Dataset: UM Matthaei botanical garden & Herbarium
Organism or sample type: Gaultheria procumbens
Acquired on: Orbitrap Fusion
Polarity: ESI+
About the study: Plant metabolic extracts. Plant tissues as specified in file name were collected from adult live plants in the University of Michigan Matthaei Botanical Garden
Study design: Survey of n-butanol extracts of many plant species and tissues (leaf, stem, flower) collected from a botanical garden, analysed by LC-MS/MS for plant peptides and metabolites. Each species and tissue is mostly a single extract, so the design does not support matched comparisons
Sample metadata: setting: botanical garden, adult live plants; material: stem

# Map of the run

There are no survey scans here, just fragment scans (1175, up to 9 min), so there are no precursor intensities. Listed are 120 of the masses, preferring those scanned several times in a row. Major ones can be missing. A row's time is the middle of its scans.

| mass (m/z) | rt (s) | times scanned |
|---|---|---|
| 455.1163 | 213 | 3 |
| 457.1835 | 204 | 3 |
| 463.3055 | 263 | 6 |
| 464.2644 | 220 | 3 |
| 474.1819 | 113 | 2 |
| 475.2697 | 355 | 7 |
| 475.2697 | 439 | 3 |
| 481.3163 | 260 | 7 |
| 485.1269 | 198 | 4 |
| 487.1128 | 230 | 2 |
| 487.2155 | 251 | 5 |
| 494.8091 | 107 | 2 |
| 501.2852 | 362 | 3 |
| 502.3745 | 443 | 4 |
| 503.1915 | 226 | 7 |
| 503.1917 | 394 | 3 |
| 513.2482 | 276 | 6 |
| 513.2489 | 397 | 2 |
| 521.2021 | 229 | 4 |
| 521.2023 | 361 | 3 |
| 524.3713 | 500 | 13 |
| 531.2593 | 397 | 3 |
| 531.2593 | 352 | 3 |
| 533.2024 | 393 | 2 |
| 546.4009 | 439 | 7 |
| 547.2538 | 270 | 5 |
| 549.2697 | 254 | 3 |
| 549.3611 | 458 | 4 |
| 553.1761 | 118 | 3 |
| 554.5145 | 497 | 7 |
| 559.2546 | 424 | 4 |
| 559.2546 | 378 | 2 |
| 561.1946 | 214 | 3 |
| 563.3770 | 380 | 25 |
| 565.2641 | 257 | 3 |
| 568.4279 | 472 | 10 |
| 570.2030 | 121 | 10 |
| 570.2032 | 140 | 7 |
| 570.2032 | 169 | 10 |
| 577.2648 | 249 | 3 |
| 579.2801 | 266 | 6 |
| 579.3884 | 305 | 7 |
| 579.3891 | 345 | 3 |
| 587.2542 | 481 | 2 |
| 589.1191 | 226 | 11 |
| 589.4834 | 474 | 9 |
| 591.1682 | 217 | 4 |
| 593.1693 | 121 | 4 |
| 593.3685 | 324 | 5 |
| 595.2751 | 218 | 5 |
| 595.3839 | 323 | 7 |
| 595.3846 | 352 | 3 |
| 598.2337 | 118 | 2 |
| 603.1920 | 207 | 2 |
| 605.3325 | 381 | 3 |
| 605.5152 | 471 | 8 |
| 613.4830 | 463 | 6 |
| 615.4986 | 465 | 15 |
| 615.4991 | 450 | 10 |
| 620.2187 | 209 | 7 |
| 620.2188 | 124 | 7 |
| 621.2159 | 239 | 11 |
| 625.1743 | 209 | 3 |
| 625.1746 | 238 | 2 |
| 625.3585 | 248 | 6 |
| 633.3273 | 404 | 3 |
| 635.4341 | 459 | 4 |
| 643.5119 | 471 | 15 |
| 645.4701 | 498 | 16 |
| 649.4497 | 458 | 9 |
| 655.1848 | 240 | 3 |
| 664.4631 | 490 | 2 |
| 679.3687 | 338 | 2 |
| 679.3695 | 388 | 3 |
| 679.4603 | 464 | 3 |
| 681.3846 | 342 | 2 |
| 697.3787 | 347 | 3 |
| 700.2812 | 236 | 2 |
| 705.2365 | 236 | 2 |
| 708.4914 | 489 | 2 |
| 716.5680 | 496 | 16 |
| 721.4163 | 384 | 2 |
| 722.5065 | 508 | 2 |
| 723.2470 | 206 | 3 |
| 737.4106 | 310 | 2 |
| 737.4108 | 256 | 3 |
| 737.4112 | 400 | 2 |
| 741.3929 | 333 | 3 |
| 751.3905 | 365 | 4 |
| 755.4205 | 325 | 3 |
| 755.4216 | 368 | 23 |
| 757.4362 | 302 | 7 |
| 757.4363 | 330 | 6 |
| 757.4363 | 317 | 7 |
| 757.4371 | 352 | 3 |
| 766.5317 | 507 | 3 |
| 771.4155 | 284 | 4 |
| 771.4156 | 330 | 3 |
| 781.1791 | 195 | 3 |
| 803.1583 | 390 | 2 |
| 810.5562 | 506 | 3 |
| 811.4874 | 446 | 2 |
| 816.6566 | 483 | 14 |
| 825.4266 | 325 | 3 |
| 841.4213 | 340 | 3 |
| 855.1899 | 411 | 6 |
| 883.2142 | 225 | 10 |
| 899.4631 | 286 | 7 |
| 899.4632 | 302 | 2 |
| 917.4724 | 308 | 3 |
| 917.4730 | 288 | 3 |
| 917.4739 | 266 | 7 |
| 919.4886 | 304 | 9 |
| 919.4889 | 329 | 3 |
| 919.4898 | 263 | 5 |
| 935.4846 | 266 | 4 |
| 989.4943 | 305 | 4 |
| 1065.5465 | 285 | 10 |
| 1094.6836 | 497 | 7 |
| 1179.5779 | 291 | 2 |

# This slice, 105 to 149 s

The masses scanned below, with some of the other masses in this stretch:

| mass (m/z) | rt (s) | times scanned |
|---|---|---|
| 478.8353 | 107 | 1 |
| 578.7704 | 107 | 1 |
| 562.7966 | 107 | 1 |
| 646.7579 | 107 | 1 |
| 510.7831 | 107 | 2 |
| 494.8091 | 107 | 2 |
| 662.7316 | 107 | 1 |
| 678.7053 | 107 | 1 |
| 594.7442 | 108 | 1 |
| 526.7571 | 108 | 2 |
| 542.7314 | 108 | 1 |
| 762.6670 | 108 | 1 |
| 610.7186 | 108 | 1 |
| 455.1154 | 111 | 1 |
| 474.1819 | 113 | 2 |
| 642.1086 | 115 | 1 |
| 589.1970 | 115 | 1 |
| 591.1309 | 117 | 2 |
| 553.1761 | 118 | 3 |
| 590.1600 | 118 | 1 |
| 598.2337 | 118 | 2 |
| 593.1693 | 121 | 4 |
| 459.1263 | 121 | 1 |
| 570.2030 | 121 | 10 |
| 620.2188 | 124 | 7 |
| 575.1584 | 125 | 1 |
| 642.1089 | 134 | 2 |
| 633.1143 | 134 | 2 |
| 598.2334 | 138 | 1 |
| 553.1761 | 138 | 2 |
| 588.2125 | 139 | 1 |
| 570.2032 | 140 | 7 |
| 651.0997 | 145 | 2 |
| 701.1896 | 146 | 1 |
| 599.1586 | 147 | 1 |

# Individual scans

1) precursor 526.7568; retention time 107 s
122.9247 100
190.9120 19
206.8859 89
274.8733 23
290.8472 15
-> Reads as inorganic or metal-containing ion. Confidence 0.80.

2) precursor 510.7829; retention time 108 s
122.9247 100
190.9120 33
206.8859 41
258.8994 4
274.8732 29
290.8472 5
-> Reads as inorganic or metal-containing ion. Confidence 0.80.

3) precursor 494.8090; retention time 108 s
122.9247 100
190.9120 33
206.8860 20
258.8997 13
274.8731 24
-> Reads as inorganic or metal-containing ion. Confidence 0.80.

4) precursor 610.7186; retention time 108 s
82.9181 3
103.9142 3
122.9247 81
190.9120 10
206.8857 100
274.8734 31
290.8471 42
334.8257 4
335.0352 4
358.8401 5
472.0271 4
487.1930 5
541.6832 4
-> Reads as inorganic or metal-containing ion. Confidence 0.80.

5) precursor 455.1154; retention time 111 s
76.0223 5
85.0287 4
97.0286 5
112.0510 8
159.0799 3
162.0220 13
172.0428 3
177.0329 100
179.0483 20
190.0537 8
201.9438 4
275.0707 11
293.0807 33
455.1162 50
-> [M+Na]+ of C18H24O12; a weak lead is Asperulosidic acid, CC(=O)OCC1=CC(O)C2C(C(=O)O)=COC(OC3OC(CO)C(O)C(O)C3O)C12 or something close to it. Confidence 0.65. Likely class: Prenol lipids. This scan alone may not settle the call.
Candidates for C18H24O12 [M+Na]+, with the chance of each: Asperulosidic acid, CC(=O)OCC1=CC(O)C2C(C(=O)O)=COC(OC3OC(CO)C(O)C(O)C3O)C12 15%; 6-O-Acetylscandoside, CC(=O)OC1C=C(CO)C2C(OC3OC(CO)C(O)C(O)C3O)OC=C(C(=O)O)C12 9%; CC(=O)OCC1=CC(O)C2C(C(=O)O)=COC(OC3C(CO)OC(O)C(O)C3O)C12 5%; none of these 71%
Annotated peaks: m/z 455.1162 C18H24NaO12+ (precursor); m/z 179.0483 C13H7O+; m/z 97.0286 C5H5O2+; m/z 85.0287 C4H5O2+

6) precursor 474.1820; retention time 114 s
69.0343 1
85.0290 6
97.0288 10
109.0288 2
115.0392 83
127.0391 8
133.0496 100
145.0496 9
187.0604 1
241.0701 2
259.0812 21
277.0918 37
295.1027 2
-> C17H32NO14+; most likely C17H28O14 as [M+NH4]+. No structure assigned. Confidence 0.99. Likely class: Saccharolipids.
Candidates for C17H28O14 [M+NH4]+, with the chance of each: O=C(O)CCCC(=O)OCC1OC(OC2(CO)OC(CO)C(O)C2O)C(O)C(O)C1O 16%; none of these 84%
Annotated peaks: m/z 277.0918 C11H17O8+; m/z 259.0812 C11H15O7+; m/z 145.0496 C6H9O4+; m/z 133.0496 C5H9O4+; m/z 127.0391 C6H7O3+; m/z 115.0392 C5H7O3+; m/z 97.0288 C5H5O2+; m/z 85.0290 C4H5O2+

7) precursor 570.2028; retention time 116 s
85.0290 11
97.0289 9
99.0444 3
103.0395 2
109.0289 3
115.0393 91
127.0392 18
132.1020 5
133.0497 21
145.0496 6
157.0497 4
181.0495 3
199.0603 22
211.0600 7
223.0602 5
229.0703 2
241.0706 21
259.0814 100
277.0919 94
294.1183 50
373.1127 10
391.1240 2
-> Ion formula C22H36NO16+; adduct and structure open. Confidence 0.95.
Annotated peaks: m/z 373.1127 C16H21O10+; m/z 294.1183 C11H20NO8+; m/z 277.0919 C11H17O8+; m/z 259.0814 C11H15O7+; m/z 241.0706 C11H13O6+; m/z 223.0602 C11H11O5+; m/z 211.0600 C10H11O5+; m/z 199.0603 C9H11O5+; m/z 157.0497 C7H9O4+; m/z 145.0496 C6H9O4+; m/z 133.0497 C5H9O4+; m/z 127.0392 C6H7O3+; m/z 115.0393 C5H7O3+; m/z 97.0289 C5H5O2+; m/z 85.0290 C4H5O2+

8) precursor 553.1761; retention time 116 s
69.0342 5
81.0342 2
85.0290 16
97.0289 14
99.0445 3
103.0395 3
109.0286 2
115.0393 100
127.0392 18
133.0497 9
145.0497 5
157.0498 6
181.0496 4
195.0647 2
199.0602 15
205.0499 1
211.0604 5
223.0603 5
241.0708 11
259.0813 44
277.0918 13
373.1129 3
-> Tentative composition C22H33O16+. Confidence 0.84.
Annotated peaks: m/z 277.0918 C11H17O8+; m/z 259.0813 C11H15O7+; m/z 241.0708 C11H13O6+; m/z 223.0603 C11H11O5+; m/z 211.0604 C10H11O5+; m/z 199.0602 C9H11O5+; m/z 181.0496 C9H9O4+; m/z 157.0498 C7H9O4+; m/z 145.0497 C6H9O4+; m/z 133.0497 C5H9O4+; m/z 127.0392 C6H7O3+; m/z 115.0393 C5H7O3+; m/z 97.0289 C5H5O2+; m/z 85.0290 C4H5O2+; m/z 69.0342 C4H5O+

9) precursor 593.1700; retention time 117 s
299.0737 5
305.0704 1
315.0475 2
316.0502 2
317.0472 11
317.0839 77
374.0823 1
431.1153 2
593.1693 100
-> Tentative composition C22H34NaO17+. Confidence 0.57.
Annotated peaks: m/z 593.1693 C22H34NaO17+ (precursor); m/z 317.0839 C11H18NaO9+; m/z 317.0472 C10H14NaO10+; m/z 299.0737 C11H16NaO8+

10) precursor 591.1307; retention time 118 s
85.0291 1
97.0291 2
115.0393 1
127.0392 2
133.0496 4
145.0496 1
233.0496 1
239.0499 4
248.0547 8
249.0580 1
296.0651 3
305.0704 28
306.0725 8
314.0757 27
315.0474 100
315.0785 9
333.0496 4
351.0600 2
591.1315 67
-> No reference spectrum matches. Formula candidates: C22H27N2O17+, score 0.32.

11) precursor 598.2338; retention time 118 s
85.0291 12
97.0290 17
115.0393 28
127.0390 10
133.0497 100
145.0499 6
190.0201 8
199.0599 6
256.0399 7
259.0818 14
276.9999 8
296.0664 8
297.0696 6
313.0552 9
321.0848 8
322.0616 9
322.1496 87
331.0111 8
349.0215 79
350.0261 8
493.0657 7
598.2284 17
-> Ion formula C24H40NO16+; adduct and structure open. Confidence 0.98.
Annotated peaks: m/z 598.2284 C24H40NO16+ (precursor); m/z 322.1496 C13H24NO8+; m/z 322.0616 C7H16NO13+; m/z 313.0552 C13H13O9+; m/z 259.0818 C11H15O7+; m/z 199.0599 C9H11O5+; m/z 145.0499 C6H9O4+; m/z 133.0497 C5H9O4+; m/z 127.0390 C6H7O3+; m/z 115.0393 C5H7O3+; m/z 97.0290 C5H5O2+; m/z 85.0291 C4H5O2+

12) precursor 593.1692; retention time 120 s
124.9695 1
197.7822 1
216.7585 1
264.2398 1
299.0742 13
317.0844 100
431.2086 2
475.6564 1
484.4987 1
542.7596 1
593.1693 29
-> Tentative composition C22H34NaO17+. Confidence 0.69.
Annotated peaks: m/z 593.1693 C22H34NaO17+ (precursor); m/z 317.0844 C11H18NaO9+; m/z 299.0742 C11H16NaO8+

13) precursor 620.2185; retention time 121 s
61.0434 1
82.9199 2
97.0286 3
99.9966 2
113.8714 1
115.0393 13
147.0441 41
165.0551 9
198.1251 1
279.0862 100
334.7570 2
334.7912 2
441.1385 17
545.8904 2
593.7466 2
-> C26H38NO16+; most likely C26H34O16 as [M+NH4]+. No structure assigned. Confidence 0.77.
Annotated peaks: m/z 441.1385 C20H25O11+; m/z 279.0862 C14H15O6+; m/z 165.0551 C9H9O3+; m/z 147.0441 C9H7O2+; m/z 115.0393 C5H7O3+

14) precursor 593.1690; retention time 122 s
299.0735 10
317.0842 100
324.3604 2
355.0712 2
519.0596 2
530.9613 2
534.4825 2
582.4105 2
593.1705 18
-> Tentative composition C22H34NaO17+. Confidence 0.68.
Annotated peaks: m/z 593.1705 C22H34NaO17+ (precursor); m/z 317.0842 C11H18NaO9+; m/z 299.0735 C11H16NaO8+

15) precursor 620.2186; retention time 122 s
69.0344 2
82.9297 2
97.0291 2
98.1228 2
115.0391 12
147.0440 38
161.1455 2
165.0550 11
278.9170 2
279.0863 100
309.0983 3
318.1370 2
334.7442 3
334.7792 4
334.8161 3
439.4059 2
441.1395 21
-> C26H38NO16+; most likely C26H34O16 as [M+NH4]+. No structure assigned. Confidence 0.77.
Annotated peaks: m/z 441.1395 C20H25O11+; m/z 279.0863 C14H15O6+; m/z 165.0550 C9H9O3+; m/z 147.0440 C9H7O2+; m/z 115.0391 C5H7O3+

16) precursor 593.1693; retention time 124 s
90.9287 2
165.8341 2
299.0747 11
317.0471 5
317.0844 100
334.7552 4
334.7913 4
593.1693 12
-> Tentative composition C22H34NaO17+. Confidence 0.57.
Annotated peaks: m/z 593.1693 C22H34NaO17+ (precursor); m/z 317.0844 C11H18NaO9+; m/z 317.0471 C10H14NaO10+

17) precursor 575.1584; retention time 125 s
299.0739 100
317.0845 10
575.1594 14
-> Ion formula C22H32NaO16+; adduct and structure open. Confidence 0.97.
Annotated peaks: m/z 575.1594 C22H32NaO16+ (precursor); m/z 317.0845 C11H18NaO9+; m/z 299.0739 C11H16NaO8+

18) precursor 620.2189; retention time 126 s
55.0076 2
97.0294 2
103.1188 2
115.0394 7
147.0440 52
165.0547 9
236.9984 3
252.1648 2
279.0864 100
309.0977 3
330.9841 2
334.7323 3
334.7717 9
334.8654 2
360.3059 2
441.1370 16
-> C26H38NO16+; most likely C26H34O16 as [M+NH4]+. No structure assigned. Confidence 0.77.
Annotated peaks: m/z 441.1370 C20H25O11+; m/z 279.0864 C14H15O6+; m/z 165.0547 C9H9O3+; m/z 147.0440 C9H7O2+; m/z 115.0394 C5H7O3+

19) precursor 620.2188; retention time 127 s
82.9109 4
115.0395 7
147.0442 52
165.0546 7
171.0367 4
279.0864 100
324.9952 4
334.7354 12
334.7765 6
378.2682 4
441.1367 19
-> C26H38NO16+; most likely C26H34O16 as [M+NH4]+. No structure assigned. Confidence 0.76.
Annotated peaks: m/z 279.0864 C14H15O6+; m/z 165.0546 C9H9O3+; m/z 147.0442 C9H7O2+; m/z 115.0395 C5H7O3+

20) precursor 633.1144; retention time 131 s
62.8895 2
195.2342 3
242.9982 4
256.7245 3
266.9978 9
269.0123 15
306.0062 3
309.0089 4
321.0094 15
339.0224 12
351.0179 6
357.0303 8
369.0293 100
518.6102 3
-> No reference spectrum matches. Formula candidates: C31H27ClNaO11+, score 0.08.

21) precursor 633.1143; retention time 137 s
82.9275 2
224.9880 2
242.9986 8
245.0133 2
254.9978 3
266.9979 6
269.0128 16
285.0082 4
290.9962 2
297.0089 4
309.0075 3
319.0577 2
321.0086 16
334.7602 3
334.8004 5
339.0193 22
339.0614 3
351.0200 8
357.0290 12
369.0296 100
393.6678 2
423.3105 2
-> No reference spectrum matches. Formula candidates: C21H29O22+, score 0.84. Top candidate: [M+H]+ of C21H28O22. Assuming C21H29O22+: peaks explained: 369.0296 C11H13O14+, 357.0290 C10H13O14+, 351.0200 C11H11O13+, 339.0193 C10H11O13+, 321.0086 C10H9O12+, 297.0089 C8H9O12+, 285.0082 C7H9O12+, 269.0128 C7H9O11+, 266.9979 C7H7O11+.

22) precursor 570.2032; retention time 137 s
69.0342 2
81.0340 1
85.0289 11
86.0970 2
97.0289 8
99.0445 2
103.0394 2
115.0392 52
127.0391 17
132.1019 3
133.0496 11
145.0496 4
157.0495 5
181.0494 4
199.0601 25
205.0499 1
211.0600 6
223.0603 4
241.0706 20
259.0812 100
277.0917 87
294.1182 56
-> Ion formula C22H36NO16+; adduct and structure open. Confidence 0.95.
Annotated peaks: m/z 294.1182 C11H20NO8+; m/z 277.0917 C11H17O8+; m/z 259.0812 C11H15O7+; m/z 241.0706 C11H13O6+; m/z 223.0603 C11H11O5+; m/z 211.0600 C10H11O5+; m/z 199.0601 C9H11O5+; m/z 157.0495 C7H9O4+; m/z 145.0496 C6H9O4+; m/z 133.0496 C5H9O4+; m/z 127.0391 C6H7O3+; m/z 115.0392 C5H7O3+; m/z 97.0289 C5H5O2+; m/z 85.0289 C4H5O2+

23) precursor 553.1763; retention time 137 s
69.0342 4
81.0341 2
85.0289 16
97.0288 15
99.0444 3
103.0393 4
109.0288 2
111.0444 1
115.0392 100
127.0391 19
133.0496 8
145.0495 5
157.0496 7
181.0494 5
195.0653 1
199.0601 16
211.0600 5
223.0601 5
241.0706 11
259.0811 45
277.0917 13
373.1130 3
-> Tentative composition C22H33O16+. Confidence 0.84.
Annotated peaks: m/z 277.0917 C11H17O8+; m/z 259.0811 C11H15O7+; m/z 241.0706 C11H13O6+; m/z 223.0601 C11H11O5+; m/z 211.0600 C10H11O5+; m/z 199.0601 C9H11O5+; m/z 181.0494 C9H9O4+; m/z 157.0496 C7H9O4+; m/z 145.0495 C6H9O4+; m/z 133.0496 C5H9O4+; m/z 127.0391 C6H7O3+; m/z 115.0392 C5H7O3+; m/z 97.0288 C5H5O2+; m/z 85.0289 C4H5O2+; m/z 69.0342 C4H5O+

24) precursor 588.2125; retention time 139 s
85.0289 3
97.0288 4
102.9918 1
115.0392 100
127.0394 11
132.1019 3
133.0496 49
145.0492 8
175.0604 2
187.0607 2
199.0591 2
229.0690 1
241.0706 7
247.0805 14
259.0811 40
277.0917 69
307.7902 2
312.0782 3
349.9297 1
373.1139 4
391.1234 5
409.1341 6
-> C22H38NO17+; most likely C22H34O17 as [M+NH4]+. No structure assigned. Confidence 0.93. Likely class: Saccharolipids.
Annotated peaks: m/z 409.1341 C16H25O12+; m/z 391.1234 C16H23O11+; m/z 277.0917 C11H17O8+; m/z 259.0811 C11H15O7+; m/z 247.0805 C10H15O7+; m/z 241.0706 C11H13O6+; m/z 145.0492 C6H9O4+; m/z 133.0496 C5H9O4+; m/z 127.0394 C6H7O3+; m/z 115.0392 C5H7O3+; m/z 97.0288 C5H5O2+

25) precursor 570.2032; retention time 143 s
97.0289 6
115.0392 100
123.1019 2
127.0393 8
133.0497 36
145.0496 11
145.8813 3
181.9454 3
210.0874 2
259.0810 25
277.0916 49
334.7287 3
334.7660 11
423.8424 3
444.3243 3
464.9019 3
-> C22H36NO16+; most likely C22H32O16 as [M+NH4]+. No structure assigned. Confidence 0.85.
Candidates for C22H32O16 [M+NH4]+, with the chance of each: O=C1CCC(=O)OCC2OC(OCC(=O)CCC(=O)OCC3OC(OC1)C(O)C(O)C3O)C(O)C(O)C2O 24%; none of these 76%
Annotated peaks: m/z 277.0916 C11H17O8+; m/z 259.0810 C11H15O7+; m/z 145.0496 C6H9O4+; m/z 133.0497 C5H9O4+; m/z 127.0393 C6H7O3+; m/z 115.0392 C5H7O3+; m/z 97.0289 C5H5O2+

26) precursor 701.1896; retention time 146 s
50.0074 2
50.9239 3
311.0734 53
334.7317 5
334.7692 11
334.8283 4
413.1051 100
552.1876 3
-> Ion formula C28H38NaO19+; adduct and structure open. Confidence 0.97.
Candidates for C28H38O19 [M+Na]+, with the chance of each: Sucrose octaacetate, CC(=O)OCC1OC(OC2(COC(C)=O)OC(COC(C)=O)C(OC(C)=O)C2OC(C)=O)C(OC(C)=O)C(OC(C)=O)C1OC(C)=O 34%; none of these 66%
Annotated peaks: m/z 413.1051 C16H22NaO11+; m/z 311.0734 C12H16NaO8+

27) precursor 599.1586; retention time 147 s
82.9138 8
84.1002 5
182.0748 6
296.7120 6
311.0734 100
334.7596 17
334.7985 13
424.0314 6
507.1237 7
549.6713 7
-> Tentative composition C24H32NaO16+. Confidence 0.52.
Annotated peaks: m/z 311.0734 C12H16NaO8+

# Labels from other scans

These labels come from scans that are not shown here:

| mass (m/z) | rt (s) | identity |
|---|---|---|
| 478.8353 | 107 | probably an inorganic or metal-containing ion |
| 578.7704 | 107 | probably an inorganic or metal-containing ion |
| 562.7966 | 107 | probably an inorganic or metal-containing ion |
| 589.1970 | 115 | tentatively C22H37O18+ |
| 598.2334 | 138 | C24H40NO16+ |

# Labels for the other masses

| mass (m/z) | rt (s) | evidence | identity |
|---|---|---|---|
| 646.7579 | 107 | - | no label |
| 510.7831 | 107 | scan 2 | probably an inorganic or metal-containing ion |
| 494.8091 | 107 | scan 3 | probably an inorganic or metal-containing ion |
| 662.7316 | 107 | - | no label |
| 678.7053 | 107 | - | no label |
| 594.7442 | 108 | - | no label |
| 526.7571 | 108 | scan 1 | probably an inorganic or metal-containing ion |
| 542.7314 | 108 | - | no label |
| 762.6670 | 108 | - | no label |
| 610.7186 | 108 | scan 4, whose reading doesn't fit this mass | no label |
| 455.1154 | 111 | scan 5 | tentatively Asperulosidic acid or an isomer, C18H24O12 [M+Na]+ |
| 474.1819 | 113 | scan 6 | probably C17H28O14 [M+NH4]+ |
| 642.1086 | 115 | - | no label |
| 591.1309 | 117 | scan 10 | no label |
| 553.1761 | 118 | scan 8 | tentatively C22H33O16+ |
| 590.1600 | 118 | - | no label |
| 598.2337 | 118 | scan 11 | C24H40NO16+ |
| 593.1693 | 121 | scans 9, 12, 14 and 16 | tentatively C22H34NaO17+ |
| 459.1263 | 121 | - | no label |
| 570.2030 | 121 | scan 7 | C22H36NO16+ |
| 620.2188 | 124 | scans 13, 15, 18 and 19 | probably C26H34O16 [M+NH4]+ |
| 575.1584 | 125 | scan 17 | C22H32NaO16+ |
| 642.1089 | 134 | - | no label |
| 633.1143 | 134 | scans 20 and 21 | no label |
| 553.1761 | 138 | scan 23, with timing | probably [M+H-H2O]+ of the molecule that gives 588.2125 (C22H34O17) |
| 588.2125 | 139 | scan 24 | probably C22H34O17 [M+NH4]+ |
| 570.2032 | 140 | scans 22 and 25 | probably C22H32O16 [M+NH4]+ |
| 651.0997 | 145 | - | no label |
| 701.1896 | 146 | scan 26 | C28H38NaO19+ |
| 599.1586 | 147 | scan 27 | tentatively C24H32NaO16+ |

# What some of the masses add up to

- At 139 s, 2 masses probably come from one molecule, C22H34O17: 588.2125 [M+NH4]+ and 553.1761 [M+H-H2O]+.